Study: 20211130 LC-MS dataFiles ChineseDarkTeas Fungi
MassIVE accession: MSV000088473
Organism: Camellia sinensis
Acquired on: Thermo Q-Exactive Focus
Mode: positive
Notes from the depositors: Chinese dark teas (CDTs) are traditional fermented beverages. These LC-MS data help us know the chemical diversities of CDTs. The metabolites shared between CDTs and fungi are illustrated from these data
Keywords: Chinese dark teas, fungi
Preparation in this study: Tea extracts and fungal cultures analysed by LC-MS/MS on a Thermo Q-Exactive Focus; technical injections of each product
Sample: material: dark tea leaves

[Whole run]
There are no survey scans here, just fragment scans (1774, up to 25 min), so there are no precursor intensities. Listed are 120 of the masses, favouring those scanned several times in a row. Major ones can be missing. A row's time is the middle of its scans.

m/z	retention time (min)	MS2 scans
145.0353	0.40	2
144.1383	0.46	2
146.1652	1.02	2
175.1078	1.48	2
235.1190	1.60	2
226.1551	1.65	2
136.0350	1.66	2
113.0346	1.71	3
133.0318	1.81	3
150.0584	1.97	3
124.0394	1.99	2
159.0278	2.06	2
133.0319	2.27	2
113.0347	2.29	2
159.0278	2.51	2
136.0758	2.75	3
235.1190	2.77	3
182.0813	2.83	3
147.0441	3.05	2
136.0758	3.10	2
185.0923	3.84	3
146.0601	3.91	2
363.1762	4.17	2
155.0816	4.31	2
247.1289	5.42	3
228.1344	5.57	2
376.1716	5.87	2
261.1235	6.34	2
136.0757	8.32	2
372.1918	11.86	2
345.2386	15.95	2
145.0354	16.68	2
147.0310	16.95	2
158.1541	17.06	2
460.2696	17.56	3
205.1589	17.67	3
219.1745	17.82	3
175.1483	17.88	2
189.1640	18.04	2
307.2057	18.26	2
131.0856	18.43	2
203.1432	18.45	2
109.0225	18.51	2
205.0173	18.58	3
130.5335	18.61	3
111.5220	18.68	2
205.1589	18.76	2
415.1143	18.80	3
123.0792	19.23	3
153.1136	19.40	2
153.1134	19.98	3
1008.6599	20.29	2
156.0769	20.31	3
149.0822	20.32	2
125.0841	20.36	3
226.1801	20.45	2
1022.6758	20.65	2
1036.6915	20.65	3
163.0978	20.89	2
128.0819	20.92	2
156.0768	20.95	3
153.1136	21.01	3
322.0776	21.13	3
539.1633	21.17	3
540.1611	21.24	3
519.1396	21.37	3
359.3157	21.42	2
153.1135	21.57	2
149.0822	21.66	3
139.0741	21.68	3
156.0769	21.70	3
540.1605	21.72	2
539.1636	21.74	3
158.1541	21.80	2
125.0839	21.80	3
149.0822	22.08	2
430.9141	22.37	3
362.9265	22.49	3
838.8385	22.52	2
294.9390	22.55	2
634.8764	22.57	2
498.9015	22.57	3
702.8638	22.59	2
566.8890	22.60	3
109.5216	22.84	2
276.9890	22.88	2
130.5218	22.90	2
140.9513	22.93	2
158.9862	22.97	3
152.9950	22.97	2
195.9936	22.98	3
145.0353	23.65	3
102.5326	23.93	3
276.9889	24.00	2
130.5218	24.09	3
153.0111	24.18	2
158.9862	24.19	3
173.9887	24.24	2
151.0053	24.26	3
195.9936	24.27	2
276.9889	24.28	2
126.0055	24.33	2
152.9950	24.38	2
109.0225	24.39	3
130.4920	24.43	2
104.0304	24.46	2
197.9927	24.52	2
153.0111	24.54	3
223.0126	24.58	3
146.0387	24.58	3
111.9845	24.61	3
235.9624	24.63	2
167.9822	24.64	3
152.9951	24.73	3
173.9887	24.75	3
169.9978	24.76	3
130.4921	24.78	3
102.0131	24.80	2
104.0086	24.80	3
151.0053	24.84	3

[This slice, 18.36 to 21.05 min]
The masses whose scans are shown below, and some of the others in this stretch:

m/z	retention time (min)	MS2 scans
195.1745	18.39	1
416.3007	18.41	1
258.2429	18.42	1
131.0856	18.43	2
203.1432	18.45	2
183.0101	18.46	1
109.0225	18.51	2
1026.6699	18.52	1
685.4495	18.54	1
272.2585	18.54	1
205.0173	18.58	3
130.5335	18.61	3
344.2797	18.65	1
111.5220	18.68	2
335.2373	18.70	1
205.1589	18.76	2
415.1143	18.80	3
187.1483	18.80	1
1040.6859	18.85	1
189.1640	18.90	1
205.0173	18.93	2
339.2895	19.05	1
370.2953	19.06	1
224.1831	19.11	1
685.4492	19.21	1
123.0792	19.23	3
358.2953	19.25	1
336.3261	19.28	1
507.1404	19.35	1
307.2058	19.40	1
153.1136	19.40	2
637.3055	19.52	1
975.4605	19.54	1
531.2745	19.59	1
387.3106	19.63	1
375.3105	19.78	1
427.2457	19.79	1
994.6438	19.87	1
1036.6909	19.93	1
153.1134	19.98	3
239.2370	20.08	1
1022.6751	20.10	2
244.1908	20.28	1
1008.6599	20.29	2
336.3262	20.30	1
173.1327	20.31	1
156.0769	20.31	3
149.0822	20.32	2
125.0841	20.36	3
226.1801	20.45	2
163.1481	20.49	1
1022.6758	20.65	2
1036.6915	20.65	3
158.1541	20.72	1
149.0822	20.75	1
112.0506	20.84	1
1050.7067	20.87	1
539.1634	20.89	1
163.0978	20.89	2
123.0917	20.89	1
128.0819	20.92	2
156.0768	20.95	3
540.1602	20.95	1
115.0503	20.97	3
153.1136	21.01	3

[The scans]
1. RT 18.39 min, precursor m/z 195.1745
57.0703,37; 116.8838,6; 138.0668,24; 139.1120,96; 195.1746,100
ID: Composition C13H23O+; not identified further. (p = 0.98).
Annotated peaks:
- 57.0703: C4H9+
- 139.1120: C9H15O+ loss of C4H8
- 195.1746: precursor

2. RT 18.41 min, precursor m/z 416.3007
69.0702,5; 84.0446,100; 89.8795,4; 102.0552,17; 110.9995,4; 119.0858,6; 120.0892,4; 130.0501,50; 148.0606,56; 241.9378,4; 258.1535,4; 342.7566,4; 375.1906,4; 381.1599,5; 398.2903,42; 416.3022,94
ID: Likely formula C22H41NO6 ([M+H]+, ion C22H42NO6+). (p = 0.97). Class: Carboxylic acids and derivatives.
Ranked candidates for C22H41NO6 [M+H]+:
- CCCCCCCCCCCCCCC(O)CC(=O)NC(CCC(=O)O)C(=O)O (in silico) (0.19)
- something else (0.81)
Annotated peaks:
- 69.0702: C5H9+
- 84.0446: C4H6NO+
- 102.0552: C4H8NO2+
- 119.0858: C9H11+
- 130.0501: C5H8NO3+
- 148.0606: C5H10NO4+
- 398.2903: C22H40NO5+ loss of H2O
- 416.3022: precursor

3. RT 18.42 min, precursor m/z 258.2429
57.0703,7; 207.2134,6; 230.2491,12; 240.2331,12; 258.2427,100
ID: Likely formula C15H31NO2 ([M+H]+, ion C15H32NO2+). (p = 0.85).
Ranked candidates for C15H31NO2 [M+H]+:
- tradecamide, CN(C)C(=O)CCCCCCCCCCCCO (0.17)
- something else (0.83)
Annotated peaks:
- 57.0703: C4H9+
- 230.2491: C14H32NO+ loss of CO
- 240.2331: C15H30NO+ loss of H2O
- 258.2427: precursor

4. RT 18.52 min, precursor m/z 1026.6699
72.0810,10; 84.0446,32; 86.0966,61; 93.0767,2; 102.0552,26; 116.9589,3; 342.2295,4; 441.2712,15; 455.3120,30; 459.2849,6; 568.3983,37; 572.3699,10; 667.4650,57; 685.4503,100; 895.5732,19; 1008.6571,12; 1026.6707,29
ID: Ion formula probably C51H92N7O14+. (p = 0.64).
Annotated peaks:
- 72.0810: C4H10N+
- 84.0446: C4H6NO+
- 86.0966: C5H12N+
- 102.0552: C4H8NO2+
- 342.2295: C19H28N5O+
- 455.3120: C24H43N2O6+
- 572.3699: C32H50N3O6+
- 1026.6707: precursor

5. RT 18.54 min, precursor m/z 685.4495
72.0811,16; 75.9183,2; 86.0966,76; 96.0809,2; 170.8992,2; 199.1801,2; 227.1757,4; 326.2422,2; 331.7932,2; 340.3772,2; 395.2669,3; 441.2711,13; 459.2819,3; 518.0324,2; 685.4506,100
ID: By mass alone: 86.0966 C5H12N+, 72.0811 C4H10N+. Commonly read as 86.0966 (leucine or isoleucine immonium), though other structures fit.

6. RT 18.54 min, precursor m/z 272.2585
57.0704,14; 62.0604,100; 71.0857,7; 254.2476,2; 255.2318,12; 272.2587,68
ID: Fragments are those of a N-acylethanolamine. Mass fits NAE 14:0, C16H33NO2, as [M+H]+.
Annotated peaks:
- 57.0704: C4H9+
- 62.0604: C2H8NO+
- 71.0857: C5H11+
- 255.2318: C16H31O2+ loss of NH3
- 272.2587: precursor

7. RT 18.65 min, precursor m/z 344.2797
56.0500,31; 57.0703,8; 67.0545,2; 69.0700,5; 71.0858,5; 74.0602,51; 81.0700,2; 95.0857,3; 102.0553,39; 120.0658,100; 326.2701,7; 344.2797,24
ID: Composition C19H38NO4+; not identified further. (p = 1.00). Class: Carboxylic acids and derivatives.
Annotated peaks:
- 56.0500: C3H6N+
- 57.0703: C4H9+
- 69.0700: C5H9+
- 71.0858: C5H11+
- 74.0602: C3H8NO+
- 102.0553: C4H8NO2+
- 120.0658: C4H10NO3+
- 326.2701: C19H36NO3+ loss of H2O
- 344.2797: precursor

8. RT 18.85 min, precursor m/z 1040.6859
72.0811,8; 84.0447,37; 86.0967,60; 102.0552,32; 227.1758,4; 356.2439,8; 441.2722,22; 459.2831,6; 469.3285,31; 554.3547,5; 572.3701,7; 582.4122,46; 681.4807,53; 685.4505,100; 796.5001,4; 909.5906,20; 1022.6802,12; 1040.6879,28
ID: Ion formula probably C52H94N7O14+. (p = 0.76).
Annotated peaks:
- 72.0811: C4H10N+
- 84.0447: C4H6NO+
- 86.0967: C5H12N+
- 102.0552: C4H8NO2+
- 356.2439: C19H34NO5+
- 441.2722: C21H37N4O6+
- 459.2831: C21H39N4O7+
- 909.5906: C46H81N6O12+
- 1040.6879: precursor

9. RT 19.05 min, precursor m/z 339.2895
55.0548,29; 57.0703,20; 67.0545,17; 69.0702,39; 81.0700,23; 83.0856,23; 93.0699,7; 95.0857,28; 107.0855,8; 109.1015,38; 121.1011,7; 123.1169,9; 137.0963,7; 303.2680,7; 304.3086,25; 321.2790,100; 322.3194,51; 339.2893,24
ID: Composition C21H39O3+; not identified further. (p = 1.00).
Annotated peaks:
- 55.0548: C4H7+
- 57.0703: C4H9+
- 67.0545: C5H7+
- 69.0702: C5H9+
- 81.0700: C6H9+
- 83.0856: C6H11+
- 93.0699: C7H9+
- 95.0857: C7H11+
- 107.0855: C8H11+
- 109.1015: C8H13+
- 121.1011: C9H13+
- 123.1169: C9H15+
- 137.0963: C9H13O+
- 303.2680: C21H35O+ loss of 2 H2O
- 321.2790: C21H37O2+ loss of H2O
- 339.2893: precursor

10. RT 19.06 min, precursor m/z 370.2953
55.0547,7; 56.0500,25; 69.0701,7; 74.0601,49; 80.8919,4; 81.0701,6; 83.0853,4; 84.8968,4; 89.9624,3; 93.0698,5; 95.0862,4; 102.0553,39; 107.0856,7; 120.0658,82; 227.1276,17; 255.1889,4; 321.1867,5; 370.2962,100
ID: [M+H]+ of FA 17:1 amide of threonine, C21H39NO4; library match, given at the level the spectrum supports. (N-acyl amide).
Annotated peaks:
- 55.0547: C4H7+
- 56.0500: C3H6N+
- 69.0701: C5H9+
- 74.0601: C3H8NO+
- 81.0701: C6H9+
- 83.0853: C6H11+
- 93.0698: C7H9+
- 95.0862: C7H11+
- 102.0553: C4H8NO2+
- 107.0856: C8H11+
- 120.0658: C4H10NO3+
- 370.2962: precursor

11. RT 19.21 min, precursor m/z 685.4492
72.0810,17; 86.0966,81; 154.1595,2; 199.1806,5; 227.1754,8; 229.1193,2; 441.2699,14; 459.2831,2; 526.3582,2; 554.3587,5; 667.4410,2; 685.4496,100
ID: By mass alone: 86.0966 C5H12N+, 72.0810 C4H10N+. Commonly read as 86.0966 (leucine or isoleucine immonium), though other structures fit.

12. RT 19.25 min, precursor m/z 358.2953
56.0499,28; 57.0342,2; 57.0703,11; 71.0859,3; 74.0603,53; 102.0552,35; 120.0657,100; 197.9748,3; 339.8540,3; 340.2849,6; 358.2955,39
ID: Neutral formula C20H39NO4 ([M+H]+); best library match Thr-C16:0, SMILES CCCCCCCCCCCCCCCC(=O)NC(C(=O)O)C(C)O. The isomer CCCCCCCCCCCCCCCC(=O)NC(CCO)C(=O)O fits about as well.
Annotated peaks:
- 56.0499: C3H6N+
- 57.0703: C4H9+
- 71.0859: C5H11+
- 74.0603: C3H8NO+
- 102.0552: C4H8NO2+
- 120.0657: C4H10NO3+
- 340.2849: C20H38NO3+ loss of H2O
- 358.2955: precursor

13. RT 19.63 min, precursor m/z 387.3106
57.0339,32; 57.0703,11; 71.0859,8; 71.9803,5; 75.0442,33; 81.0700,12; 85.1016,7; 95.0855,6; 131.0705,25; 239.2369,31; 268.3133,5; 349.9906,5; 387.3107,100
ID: Ion formula probably C22H43O5+.
Annotated peaks:
- 57.0339: C3H5O+
- 57.0703: C4H9+
- 71.0859: C5H11+
- 75.0442: C3H7O2+
- 81.0700: C6H9+
- 85.1016: C6H13+
- 95.0855: C7H11+
- 131.0705: C6H11O3+
- 239.2369: C16H31O+
- 387.3107: precursor

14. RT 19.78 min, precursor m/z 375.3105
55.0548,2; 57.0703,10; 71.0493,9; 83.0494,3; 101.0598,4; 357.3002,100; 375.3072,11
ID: Likely formula C21H42O5 ([M+H]+, ion C21H43O5+). (p = 0.96).
Ranked candidates for C21H42O5 [M+H]+:
- [3-hydroxy-2,2-bis(hydroxymethyl)propyl] hexadecanoate, CCCCCCCCCCCCCCCC(=O)OCC(CO)(CO)CO (0.20)
- something else (0.80)
Annotated peaks:
- 57.0703: C4H9+
- 71.0493: C4H7O+
- 101.0598: C5H9O2+
- 357.3002: C21H41O4+ loss of H2O
- 375.3072: precursor

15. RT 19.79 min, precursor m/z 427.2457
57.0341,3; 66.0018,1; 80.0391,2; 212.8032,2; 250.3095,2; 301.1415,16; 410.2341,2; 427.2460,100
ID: Likely formula C24H36O5 ([M+Na]+, ion C24H36NaO5+). (p = 0.70).
Annotated peaks:
- 57.0341: C3H5O+
- 301.1415: C16H22NaO4+
- 427.2460: precursor

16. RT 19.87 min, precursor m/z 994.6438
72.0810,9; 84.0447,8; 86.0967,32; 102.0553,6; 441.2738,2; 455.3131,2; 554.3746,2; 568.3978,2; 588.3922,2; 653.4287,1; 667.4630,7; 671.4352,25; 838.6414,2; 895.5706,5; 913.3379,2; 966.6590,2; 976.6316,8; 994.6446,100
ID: Tentatively CCCCCCCCCC1CC(=O)NC(CCC(=O)O)C(=O)NC(CC(C)C)C(=O)NC(CC(C)C)C(=O)NC(C(C)C)C(=O)NC(CC(=O)O)C(=O)NC(CC(C)C)C(=O)NC(CC(C)C)C(=O)O1 or a related isomer (C50H87N7O13, [M+H]+). (p = 0.51). Class: Peptidomimetics.
Ranked candidates for C50H87N7O13 [M+H]+:
- CCCCCCCCCC1CC(=O)NC(CCC(=O)O)C(=O)NC(CC(C)C)C(=O)NC(CC(C)C)C(=O)NC(C(C)C)C(=O)NC(CC(=O)O)C(=O)NC(CC(C)C)C(=O)NC(CC(C)C)C(=O)O1 (0.29)
- Lipopeptide NO, CC(C)CCCCCCC1CC(=O)NC(CCC(=O)O)C(=O)NC(CC(C)C)C(=O)NC(CC(C)C)C(=O)NC(C(C)C)C(=O)NC(CC(=O)O)C(=O)NC(CC(C)C)C(=O)NC(CC(C)C)C(=O)O1 (0.25)
- CCC(C)CCCCCCC1CC(=O)NC(CCC(=O)O)C(=O)NC(CC(C)C)C(=O)NC(CC(C)C)C(=O)NC(C(C)C)C(=O)NC(CC(=O)O)C(=O)NC(CC(C)C)C(=O)NC(C(C)C)C(=O)O1 (0.09)
- something else (0.37)
Annotated peaks:
- 72.0810: C4H10N+
- 84.0447: C4H6NO+
- 86.0967: C5H12N+
- 102.0553: C4H8NO2+
- 895.5706: C49H77N5O10+•
- 994.6446: precursor

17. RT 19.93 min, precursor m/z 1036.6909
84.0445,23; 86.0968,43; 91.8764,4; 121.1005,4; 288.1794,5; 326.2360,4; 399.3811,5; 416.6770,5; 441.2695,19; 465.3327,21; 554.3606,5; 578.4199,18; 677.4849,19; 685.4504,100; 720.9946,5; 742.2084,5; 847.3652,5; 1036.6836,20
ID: Composition C53H94N7O13+; not identified further. (p = 0.99). Class: Peptidomimetics.
Ranked candidates for C53H93N7O13 [M+H]+:
- Surfactin C, CC(C)CCCCCCCCCC1CC(O)=NC(CCC(=O)O)C(O)=NC(CC(C)C)C(O)=NC(CC(C)C)C(O)=NC(C(C)C)C(O)=NC(CC(=O)O)C(O)=NC(CC(C)C)C(O)=NC(CC(C)C)C(=O)O1 (0.10)
- CC(C)CCCCCCCCCCC1OC(=O)C(CC(C)C)NC(=O)C(CC(C)C)NC(=O)C(CC(=O)O)NC(=O)C(C(C)C)NC(=O)C(CC(C)C)NC(=O)C(CC(C)C)NC(=O)C(CCC(=O)O)NC1=O (0.06)
- something else (0.84)
Annotated peaks:
- 84.0445: C4H6NO+
- 86.0968: C5H12N+
- 399.3811: C21H47N6O+
- 441.2695: C20H41O10+
- 465.3327: C26H45N2O5+
- 1036.6836: precursor

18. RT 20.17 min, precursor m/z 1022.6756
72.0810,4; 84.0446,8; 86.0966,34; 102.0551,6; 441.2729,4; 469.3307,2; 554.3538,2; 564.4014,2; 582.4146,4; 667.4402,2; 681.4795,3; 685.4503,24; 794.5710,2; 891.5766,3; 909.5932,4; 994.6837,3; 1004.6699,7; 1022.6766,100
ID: C52H91N7O13, [M+H]+: Surfactin B or an isomer (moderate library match). C(C)(C)CC1NC(=O)C(CC(=O)O)NC(=O)C(C(C)C)NC(=O)C(CC(C)C)NC(=O)C(CC(C)C)NC(=O)C(CCC(=O)O)NC(=O)CC(CCCCCCCCC(C)C)OC(=O)C(CC(C)C)NC1=O Chain, branch and double-bond positions are not determined. (Organic acids and derivatives / Peptidomimetics).
Annotated peaks:
- 86.0966: C5H12N+
- 564.4014: C31H54N3O6+
- 582.4146: C32H52N7O3+
- 909.5932: C46H81N6O12+
- 994.6837: C51H92N7O12+ loss of CO
- 1022.6766: precursor

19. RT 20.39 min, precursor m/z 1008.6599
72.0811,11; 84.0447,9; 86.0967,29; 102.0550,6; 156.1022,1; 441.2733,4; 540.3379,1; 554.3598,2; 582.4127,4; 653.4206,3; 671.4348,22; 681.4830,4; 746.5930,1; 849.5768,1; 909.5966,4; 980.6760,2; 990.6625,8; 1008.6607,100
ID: Tentatively Digyalipopeptide A, CC(C)CCCCCCCCCC1CC(=O)NC(CCC(=O)O)C(=O)NC(C(C)C)C(=O)NC(CC(=O)O)C(=O)NC(CC(C)C)C(=O)NC(C(C)C)C(=O)NC(CC(C)C)C(=O)NC(C(C)C)C(=O)O1 or a related isomer (C51H89N7O13, [M+H]+). (p = 0.51). Class: Peptidomimetics.
Annotated peaks:
- 72.0811: C4H10N+
- 84.0447: C4H6NO+
- 86.0967: C5H12N+
- 102.0550: C4H8NO2+
- 156.1022: C8H14NO2+
- 909.5966: C49H79N7O9+•
- 1008.6607: precursor

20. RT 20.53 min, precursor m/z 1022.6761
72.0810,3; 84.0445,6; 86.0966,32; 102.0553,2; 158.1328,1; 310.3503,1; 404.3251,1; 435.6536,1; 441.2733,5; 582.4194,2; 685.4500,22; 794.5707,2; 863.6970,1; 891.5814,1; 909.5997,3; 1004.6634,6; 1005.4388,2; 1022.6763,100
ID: [M+H]+ of C52H91N7O13: Surfactin B, CC(C)CCCCCCCCC1CC(=O)NC(CCC(=O)O)C(=O)NC(CC(C)C)C(=O)NC(CC(C)C)C(=O)NC(C(C)C)C(=O)NC(CC(=O)O)C(=O)NC(CC(C)C)C(=O)NC(CC(C)C)C(=O)O1, or an isomer much like it. (p = 0.95). Class: Peptidomimetics.
Ranked candidates for C52H91N7O13 [M+H]+:
- Surfactin B, CC(C)CCCCCCCCC1CC(=O)NC(CCC(=O)O)C(=O)NC(CC(C)C)C(=O)NC(CC(C)C)C(=O)NC(C(C)C)C(=O)NC(CC(=O)O)C(=O)NC(CC(C)C)C(=O)NC(CC(C)C)C(=O)O1 (0.09)
- CCC(C)C1NC(=O)C(CC(C)C)NC(=O)C(CC(=O)O)NC(=O)C(C(C)C)NC(=O)C(CC(C)C)NC(=O)C(CC(C)C)NC(=O)C(CCC(=O)O)NC(=O)CC(CCCCCCCCC(C)C)OC1=O (0.06)
- Surfactin, CCCCCCCCCCCC1CC(=O)NC(CCC(=O)O)C(=O)NC(CC(C)C)C(=O)NC(CC(C)C)C(=O)NC(C(C)C)C(=O)NC(CC(=O)O)C(=O)NC(CC(C)C)C(=O)NC(CC(C)C)C(=O)O1 (0.04)
- something else (0.81)
Annotated peaks:
- 72.0810: C4H10N+
- 84.0445: C4H6NO+
- 86.0966: C5H12N+
- 102.0553: C4H8NO2+
- 582.4194: C25H56N7O8+
- 891.5814: C46H79N6O11+
- 1004.6634: C52H90N7O12+ loss of H2O
- 1022.6763: precursor

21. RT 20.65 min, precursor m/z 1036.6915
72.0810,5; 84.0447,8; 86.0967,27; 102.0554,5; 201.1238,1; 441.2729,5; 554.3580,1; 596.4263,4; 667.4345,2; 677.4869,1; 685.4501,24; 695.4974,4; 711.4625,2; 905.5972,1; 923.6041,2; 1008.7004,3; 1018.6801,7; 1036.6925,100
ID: Likely formula C53H93N7O13 ([M+H]+, ion C53H94N7O13+). (p = 0.97). Class: Peptidomimetics.
Ranked candidates for C53H93N7O13 [M+H]+:
- Surfactin C, CC(C)CCCCCCCCCC1CC(O)=NC(CCC(=O)O)C(O)=NC(CC(C)C)C(O)=NC(CC(C)C)C(O)=NC(C(C)C)C(O)=NC(CC(=O)O)C(O)=NC(CC(C)C)C(O)=NC(CC(C)C)C(=O)O1 (0.15)
- CC(C)CCCCCCCCCCC1OC(=O)C(CC(C)C)NC(=O)C(CC(C)C)NC(=O)C(CC(=O)O)NC(=O)C(C(C)C)NC(=O)C(CC(C)C)NC(=O)C(CC(C)C)NC(=O)C(CCC(=O)O)NC1=O (0.13)
- Pumilacidin B, CC(C)CCCCCCCCCC1CC(=O)NC(CCC(=O)O)C(=O)NC(CC(C)C)C(=O)NC(CC(C)C)C(=O)NC(CC(C)C)C(=O)NC(CC(=O)O)C(=O)NC(CC(C)C)C(=O)NC(C(C)C)C(=O)O1 (0.04)
- CCCCCCCCCCCCC1CC(=O)NC(CCC(=O)O)C(=O)NC(CC(C)C)C(=O)NC(CC(C)C)C(=O)NC(C(C)C)C(=O)NC(CC(=O)O)C(=O)NC(CC(C)C)C(=O)NC(CC(C)C)C(=O)O1 (0.04)
- CCC(C)CCCCCCCCC1CC(O)=NC(CCC(=O)O)C(O)=NC(CC(C)C)C(O)=NC(CC(C)C)C(O)=NC(C(C)C)C(O)=NC(CC(=O)O)C(O)=NC(CC(C)C)C(O)=NC(CC(C)C)C(=O)O1 (0.03)
- something else (0.61)
Annotated peaks:
- 72.0810: C4H10N+
- 84.0447: C4H6NO+
- 86.0967: C5H12N+
- 102.0554: C4H8NO2+
- 201.1238: C9H17N2O3+
- 667.4345: C39H59N2O7+
- 677.4869: C37H65N4O7+
- 905.5972: C47H81N6O11+
- 1008.7004: C52H94N7O12+ loss of CO
- 1018.6801: C53H92N7O12+ loss of H2O
- 1036.6925: precursor

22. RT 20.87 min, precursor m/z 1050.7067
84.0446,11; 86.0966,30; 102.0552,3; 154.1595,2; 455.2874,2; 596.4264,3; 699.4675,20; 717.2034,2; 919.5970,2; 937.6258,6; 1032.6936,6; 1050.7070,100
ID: Tentatively CCC(C)CCCCCCCCCC1CC(=O)NC(CC(=O)O)C(=O)NC(CC(C)C)C(=O)NC(CC(C)C)C(=O)NC(C(C)C)C(=O)NC(CCC(=O)O)C(=O)NC(CC(C)C)C(=O)NC(CC(C)C)C(=O)O1 or a related isomer (C54H95N7O13, [M+H]+). (p = 0.52). Class: Peptidomimetics.
Annotated peaks:
- 84.0446: C4H6NO+
- 86.0966: C5H12N+
- 102.0552: C4H8NO2+
- 154.1595: C10H20N+
- 455.2874: C22H39N4O6+
- 1050.7070: precursor

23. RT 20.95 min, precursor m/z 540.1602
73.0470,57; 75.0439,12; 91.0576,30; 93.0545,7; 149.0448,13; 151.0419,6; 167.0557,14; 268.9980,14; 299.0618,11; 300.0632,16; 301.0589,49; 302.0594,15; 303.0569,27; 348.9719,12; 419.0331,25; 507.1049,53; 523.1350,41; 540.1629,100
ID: Neutral losses: NH3 to 523.1350. By mass alone: 149.0448 C5H9O5+, 93.0545 C3H9O3+, 75.0439 C3H7O2+.

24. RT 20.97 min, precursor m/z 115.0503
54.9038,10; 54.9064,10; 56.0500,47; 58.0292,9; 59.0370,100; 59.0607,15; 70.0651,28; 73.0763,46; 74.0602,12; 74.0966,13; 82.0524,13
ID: Ion formula probably C4H7N2O2+. (p = 0.62).
Annotated peaks:
- 56.0500: C3H6N+ loss of CHNO2
- 58.0292: C2H4NO+ loss of C2H3NO
- 59.0607: C2H7N2+ loss of C2O2

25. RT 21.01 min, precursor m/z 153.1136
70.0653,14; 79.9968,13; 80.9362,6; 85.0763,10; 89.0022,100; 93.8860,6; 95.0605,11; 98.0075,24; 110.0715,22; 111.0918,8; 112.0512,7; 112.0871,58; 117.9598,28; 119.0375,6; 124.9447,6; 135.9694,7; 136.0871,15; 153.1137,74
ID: Composition C7H13N4+; not identified further. This scan alone may not settle the call.

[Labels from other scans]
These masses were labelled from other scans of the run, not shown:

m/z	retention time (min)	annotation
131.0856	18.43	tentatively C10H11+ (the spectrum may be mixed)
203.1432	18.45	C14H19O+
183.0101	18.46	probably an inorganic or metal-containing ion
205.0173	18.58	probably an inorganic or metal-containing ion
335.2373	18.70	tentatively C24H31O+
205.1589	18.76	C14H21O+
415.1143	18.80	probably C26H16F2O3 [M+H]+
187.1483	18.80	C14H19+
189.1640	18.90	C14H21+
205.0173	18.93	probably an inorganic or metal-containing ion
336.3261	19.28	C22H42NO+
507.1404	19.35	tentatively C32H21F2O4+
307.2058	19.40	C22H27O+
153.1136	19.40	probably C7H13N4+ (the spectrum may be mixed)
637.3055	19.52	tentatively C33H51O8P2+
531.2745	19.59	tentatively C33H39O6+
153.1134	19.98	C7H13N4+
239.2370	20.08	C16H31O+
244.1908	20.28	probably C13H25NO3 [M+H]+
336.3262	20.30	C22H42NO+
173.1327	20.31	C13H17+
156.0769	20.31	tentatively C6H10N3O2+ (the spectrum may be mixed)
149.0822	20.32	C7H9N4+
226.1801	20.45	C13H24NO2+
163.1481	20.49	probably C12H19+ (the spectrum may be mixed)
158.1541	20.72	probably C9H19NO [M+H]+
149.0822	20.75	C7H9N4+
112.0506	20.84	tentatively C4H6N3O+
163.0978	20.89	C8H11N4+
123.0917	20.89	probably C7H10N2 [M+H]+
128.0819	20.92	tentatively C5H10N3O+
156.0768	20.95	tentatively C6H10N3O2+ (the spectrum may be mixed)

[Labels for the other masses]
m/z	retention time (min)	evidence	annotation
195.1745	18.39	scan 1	C13H23O+
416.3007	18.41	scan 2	probably C22H41NO6 [M+H]+
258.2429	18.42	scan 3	probably C15H31NO2 [M+H]+
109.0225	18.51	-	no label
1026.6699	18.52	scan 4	tentatively C51H92N7O14+
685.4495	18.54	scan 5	no label
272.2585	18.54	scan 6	NAE 14:0, C16H33NO2 [M+H]+
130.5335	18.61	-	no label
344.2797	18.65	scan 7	C19H38NO4+
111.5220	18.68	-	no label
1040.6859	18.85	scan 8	tentatively C52H94N7O14+
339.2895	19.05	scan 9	C21H39O3+
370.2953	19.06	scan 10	putatively FA 17:1 amide of threonine, C21H39NO4 [M+H]+
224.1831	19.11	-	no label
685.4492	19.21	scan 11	no label
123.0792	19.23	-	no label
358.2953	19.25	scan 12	putatively Thr-C16:0 or an isomer, C20H39NO4 [M+H]+
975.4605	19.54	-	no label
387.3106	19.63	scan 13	tentatively C22H43O5+
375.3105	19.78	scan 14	probably C21H42O5 [M+H]+
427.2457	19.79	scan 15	probably C24H36O5 [M+Na]+
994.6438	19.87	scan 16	tentatively CCCCCCCCCC1CC(=O)NC(CCC(=O)O)C(=O)NC(CC(C)C)C(=O)NC(CC(C)C)C(=O)NC(C(C)C)C(=O)NC(CC(=O)O)C(=O)NC(CC(C)C)C(=O)NC(CC(C)C)C(=O)O1 or an isomer, C50H87N7O13 [M+H]+
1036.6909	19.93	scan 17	C53H94N7O13+
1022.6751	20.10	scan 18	tentatively Surfactin B or an isomer, C52H91N7O13 [M+H]+
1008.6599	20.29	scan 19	tentatively Digyalipopeptide A or an isomer, C51H89N7O13 [M+H]+
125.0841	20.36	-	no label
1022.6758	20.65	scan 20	Surfactin B or an isomer, C52H91N7O13 [M+H]+
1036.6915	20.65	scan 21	probably C53H93N7O13 [M+H]+
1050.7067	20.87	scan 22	tentatively CCC(C)CCCCCCCCCC1CC(=O)NC(CC(=O)O)C(=O)NC(CC(C)C)C(=O)NC(CC(C)C)C(=O)NC(C(C)C)C(=O)NC(CCC(=O)O)C(=O)NC(CC(C)C)C(=O)NC(CC(C)C)C(=O)O1 or an isomer, C54H95N7O13 [M+H]+
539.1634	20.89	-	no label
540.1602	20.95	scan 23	no label
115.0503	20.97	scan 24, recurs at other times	tentatively C4H7N2O2+ (perhaps background, or a peak's tail)
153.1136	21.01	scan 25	probably C7H13N4+